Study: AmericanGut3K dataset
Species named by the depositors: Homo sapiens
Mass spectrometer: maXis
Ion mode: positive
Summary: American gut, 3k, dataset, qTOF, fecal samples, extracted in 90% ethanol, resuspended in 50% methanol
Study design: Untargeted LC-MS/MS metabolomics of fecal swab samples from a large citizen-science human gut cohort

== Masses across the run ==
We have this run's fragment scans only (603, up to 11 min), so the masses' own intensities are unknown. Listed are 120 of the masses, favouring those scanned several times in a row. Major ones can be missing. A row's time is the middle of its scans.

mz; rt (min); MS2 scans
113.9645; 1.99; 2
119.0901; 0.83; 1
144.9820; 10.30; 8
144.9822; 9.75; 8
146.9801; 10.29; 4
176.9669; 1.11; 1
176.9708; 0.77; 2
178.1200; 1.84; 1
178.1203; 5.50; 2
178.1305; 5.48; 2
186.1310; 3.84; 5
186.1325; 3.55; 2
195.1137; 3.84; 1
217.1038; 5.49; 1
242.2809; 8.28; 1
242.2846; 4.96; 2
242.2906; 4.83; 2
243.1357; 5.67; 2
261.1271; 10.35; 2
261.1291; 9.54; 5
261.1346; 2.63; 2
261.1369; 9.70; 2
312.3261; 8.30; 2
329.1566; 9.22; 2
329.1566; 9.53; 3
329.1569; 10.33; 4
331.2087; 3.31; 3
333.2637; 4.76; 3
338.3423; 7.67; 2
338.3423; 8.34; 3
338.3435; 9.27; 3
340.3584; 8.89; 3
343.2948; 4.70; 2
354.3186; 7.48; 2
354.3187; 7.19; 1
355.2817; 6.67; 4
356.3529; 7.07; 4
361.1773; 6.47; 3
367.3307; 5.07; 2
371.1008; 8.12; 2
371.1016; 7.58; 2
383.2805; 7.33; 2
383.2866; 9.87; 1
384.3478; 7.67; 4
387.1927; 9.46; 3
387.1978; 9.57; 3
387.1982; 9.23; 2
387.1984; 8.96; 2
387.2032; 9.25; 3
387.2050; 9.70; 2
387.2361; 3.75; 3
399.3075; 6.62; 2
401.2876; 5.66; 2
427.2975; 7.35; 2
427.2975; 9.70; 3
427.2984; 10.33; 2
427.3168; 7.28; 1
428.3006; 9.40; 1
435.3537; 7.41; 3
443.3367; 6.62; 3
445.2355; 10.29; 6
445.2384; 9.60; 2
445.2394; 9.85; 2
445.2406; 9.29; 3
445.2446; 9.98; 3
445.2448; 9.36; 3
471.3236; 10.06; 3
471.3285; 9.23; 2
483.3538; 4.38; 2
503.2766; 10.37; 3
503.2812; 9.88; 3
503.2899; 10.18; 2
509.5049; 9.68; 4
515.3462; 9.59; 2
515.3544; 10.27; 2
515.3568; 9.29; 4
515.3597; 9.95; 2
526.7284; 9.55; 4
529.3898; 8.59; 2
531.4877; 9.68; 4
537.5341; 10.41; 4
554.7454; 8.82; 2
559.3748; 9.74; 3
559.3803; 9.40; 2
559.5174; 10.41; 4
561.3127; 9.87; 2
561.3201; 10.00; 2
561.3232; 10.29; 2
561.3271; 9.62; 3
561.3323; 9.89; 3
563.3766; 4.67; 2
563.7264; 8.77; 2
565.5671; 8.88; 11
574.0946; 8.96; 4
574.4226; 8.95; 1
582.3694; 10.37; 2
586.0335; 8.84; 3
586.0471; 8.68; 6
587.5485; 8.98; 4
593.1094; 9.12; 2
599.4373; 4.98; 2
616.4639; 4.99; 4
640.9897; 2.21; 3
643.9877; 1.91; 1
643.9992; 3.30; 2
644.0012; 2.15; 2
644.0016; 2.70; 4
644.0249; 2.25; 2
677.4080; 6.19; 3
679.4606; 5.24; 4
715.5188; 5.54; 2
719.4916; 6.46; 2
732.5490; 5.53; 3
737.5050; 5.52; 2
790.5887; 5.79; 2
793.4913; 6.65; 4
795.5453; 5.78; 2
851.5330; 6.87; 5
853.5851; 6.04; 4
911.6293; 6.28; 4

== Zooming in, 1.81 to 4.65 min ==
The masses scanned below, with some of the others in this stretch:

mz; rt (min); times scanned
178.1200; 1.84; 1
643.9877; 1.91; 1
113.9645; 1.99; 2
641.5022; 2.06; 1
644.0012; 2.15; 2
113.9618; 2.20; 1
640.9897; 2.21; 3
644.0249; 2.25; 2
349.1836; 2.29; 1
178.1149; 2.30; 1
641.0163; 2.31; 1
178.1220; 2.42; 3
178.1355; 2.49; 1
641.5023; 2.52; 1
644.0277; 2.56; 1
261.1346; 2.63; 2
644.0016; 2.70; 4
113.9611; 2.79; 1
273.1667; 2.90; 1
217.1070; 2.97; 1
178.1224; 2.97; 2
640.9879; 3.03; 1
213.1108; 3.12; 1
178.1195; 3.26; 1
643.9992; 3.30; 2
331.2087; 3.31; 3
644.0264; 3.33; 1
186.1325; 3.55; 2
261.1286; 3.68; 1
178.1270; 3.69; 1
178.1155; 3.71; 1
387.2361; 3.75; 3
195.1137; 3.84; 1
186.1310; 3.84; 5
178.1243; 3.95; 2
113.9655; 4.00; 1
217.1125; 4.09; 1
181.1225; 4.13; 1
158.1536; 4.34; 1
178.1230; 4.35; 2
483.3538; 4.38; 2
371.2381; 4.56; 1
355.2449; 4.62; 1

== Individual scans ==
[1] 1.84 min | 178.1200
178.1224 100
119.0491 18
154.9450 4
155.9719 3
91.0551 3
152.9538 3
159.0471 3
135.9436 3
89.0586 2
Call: Ion formula C11H16NO+; adduct and structure open.
Peaks: 178.1224 C11H16NO+ (precursor) | 119.0491 C8H7O+ (C3H9N lost) | 91.0551 C7H7+ (C4H9NO lost)

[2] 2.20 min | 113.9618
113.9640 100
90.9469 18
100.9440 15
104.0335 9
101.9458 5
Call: Reads as inorganic or metal-containing ion.

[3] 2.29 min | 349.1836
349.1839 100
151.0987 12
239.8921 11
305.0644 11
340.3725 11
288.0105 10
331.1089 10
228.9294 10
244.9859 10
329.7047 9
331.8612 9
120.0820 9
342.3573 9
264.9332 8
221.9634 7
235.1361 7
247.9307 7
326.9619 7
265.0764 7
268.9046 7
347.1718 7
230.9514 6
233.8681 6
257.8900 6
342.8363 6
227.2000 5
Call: Best ion formula, uncertain: C18H23F2N4O+.

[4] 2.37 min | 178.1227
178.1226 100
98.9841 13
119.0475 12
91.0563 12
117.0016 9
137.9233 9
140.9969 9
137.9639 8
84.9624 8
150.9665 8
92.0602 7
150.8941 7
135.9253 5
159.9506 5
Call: Best ion formula, uncertain: C11H16NO+.

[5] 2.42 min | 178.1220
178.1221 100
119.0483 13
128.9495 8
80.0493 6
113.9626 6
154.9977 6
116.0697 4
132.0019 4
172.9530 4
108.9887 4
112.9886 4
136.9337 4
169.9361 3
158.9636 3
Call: Ion formula C11H16NO+; adduct and structure open. A better scan would help confirm this.

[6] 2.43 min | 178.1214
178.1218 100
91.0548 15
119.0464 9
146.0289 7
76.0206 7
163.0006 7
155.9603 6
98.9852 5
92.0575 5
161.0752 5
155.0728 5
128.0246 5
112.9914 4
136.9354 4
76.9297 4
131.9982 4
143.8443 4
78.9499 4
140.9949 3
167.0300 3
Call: Ion formula C11H16NO+; adduct and structure open. A better scan would help confirm this.

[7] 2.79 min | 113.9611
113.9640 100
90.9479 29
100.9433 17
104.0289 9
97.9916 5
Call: Reads as inorganic or metal-containing ion.

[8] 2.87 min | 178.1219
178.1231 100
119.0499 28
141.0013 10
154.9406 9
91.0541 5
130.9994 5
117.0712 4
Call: Best ion formula, uncertain: C11H16NO+.
Peaks: 178.1231 C11H16NO+ (precursor) | 119.0499 C8H7O+ (C3H9N lost) | 91.0541 C7H7+ (C4H9NO lost)

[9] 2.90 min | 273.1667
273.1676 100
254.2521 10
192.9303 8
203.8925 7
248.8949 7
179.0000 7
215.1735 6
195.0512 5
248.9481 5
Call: Best ion formula, uncertain: C12H26NaO5+. A better scan would help confirm this.

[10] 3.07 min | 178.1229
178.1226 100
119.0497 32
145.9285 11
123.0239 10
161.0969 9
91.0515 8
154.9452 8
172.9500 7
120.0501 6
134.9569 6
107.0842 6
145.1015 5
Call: Ion formula C11H16NO+; adduct and structure open.

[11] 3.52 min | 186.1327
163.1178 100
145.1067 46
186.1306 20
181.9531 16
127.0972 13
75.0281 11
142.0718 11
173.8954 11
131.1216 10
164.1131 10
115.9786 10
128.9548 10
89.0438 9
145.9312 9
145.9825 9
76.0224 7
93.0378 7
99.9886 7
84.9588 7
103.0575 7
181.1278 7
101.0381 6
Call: By mass alone: 127.0972 C5H11N4+. Formula: undetermined. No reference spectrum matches.

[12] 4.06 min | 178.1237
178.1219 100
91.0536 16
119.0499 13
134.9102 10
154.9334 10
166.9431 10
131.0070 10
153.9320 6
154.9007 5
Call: Best ion formula, uncertain: C11H16NO+. A better scan would help confirm this.

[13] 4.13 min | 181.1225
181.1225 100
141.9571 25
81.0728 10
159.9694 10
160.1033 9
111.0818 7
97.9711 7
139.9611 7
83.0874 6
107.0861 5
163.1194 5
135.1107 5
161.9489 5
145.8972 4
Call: Ion formula C11H17O2+; adduct and structure open. A better scan would help confirm this.

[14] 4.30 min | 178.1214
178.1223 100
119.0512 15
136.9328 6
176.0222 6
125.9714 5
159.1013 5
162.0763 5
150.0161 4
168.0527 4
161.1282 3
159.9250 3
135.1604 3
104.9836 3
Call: Best ion formula, uncertain: C11H16NO+. A better scan would help confirm this.

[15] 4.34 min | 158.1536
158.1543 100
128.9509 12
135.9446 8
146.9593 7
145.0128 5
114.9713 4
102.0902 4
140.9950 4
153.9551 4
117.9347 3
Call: Best ion formula, uncertain: C9H20NO+. A better scan would help confirm this.

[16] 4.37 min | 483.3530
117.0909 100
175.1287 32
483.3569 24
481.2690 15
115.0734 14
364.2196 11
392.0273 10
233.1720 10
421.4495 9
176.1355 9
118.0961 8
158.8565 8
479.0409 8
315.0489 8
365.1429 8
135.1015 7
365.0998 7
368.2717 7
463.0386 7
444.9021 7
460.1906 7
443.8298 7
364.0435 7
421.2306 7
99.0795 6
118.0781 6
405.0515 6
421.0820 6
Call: [M+H]+ of C24H50O9, probably PPG (8), CC(O)COC(C)COC(C)COC(C)COC(C)COC(C)COC(C)COC(C)CO. Likely class: Organooxygen compounds.
Peaks: 483.3569 C24H51O9+ (precursor) | 135.1015 C6H15O3+ | 117.0909 C6H13O2+ | 99.0795 C6H11O+
Structure candidates for C24H50O9 [M+H]+, most likely first: 0.85 PPG (8), CC(O)COC(C)COC(C)COC(C)COC(C)COC(C)COC(C)COC(C)CO | 0.05 CC(O)COC(C)COC(C)COC(C)COCC(C)OCC(C)OCC(C)OCC(C)O | 0.10 something else

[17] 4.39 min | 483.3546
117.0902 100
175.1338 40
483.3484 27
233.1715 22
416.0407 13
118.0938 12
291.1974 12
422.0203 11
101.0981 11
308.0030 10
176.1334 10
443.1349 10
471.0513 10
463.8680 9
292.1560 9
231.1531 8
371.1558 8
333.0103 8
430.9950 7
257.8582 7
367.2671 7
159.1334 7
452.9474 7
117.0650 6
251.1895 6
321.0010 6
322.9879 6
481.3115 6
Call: [M+H]+ of C24H50O9, probably PPG (8), CC(O)COC(C)COC(C)COC(C)COC(C)COC(C)COC(C)COC(C)CO.

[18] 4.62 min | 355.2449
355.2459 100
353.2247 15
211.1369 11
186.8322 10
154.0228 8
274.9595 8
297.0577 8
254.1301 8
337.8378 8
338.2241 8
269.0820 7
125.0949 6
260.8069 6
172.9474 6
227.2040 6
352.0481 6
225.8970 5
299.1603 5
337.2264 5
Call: Best ion formula, uncertain: C18H36NaO5+. This ion alone may not settle the call.

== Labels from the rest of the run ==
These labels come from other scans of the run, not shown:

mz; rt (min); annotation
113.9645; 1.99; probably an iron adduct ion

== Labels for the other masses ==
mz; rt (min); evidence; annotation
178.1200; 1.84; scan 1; C11H16NO+
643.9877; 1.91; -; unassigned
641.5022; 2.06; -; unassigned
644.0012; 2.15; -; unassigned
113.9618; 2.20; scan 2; probably an inorganic or metal-containing ion
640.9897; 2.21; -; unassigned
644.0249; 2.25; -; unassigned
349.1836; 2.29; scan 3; tentatively C18H23F2N4O+
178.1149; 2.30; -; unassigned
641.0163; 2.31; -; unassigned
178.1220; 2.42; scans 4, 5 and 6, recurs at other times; tentatively C11H16NO+ (perhaps background, or a peak's tail)
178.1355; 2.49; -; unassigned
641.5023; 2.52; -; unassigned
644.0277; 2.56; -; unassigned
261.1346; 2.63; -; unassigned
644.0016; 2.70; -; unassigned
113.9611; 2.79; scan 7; probably an inorganic or metal-containing ion
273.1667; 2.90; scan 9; tentatively C12H26NaO5+
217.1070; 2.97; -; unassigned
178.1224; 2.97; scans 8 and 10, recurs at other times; tentatively C11H16NO+ (perhaps background, or a peak's tail)
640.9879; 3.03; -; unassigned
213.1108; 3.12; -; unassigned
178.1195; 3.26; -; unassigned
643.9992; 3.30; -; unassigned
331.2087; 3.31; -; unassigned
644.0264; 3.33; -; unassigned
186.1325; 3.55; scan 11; unassigned
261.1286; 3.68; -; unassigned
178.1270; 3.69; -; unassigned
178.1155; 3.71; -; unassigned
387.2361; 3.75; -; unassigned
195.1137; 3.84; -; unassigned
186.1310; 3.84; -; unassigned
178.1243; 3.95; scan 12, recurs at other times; tentatively C11H16NO+ (perhaps background, or a peak's tail)
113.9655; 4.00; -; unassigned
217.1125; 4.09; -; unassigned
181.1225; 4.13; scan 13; probably C11H17O2+
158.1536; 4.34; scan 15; tentatively C9H20NO+
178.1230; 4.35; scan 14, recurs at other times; tentatively C11H16NO+ (perhaps background, or a peak's tail)
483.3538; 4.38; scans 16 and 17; likely PPG (8), C24H50O9 [M+H]+, usually a lab contaminant
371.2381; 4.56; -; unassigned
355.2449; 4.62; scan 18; tentatively C18H36NaO5+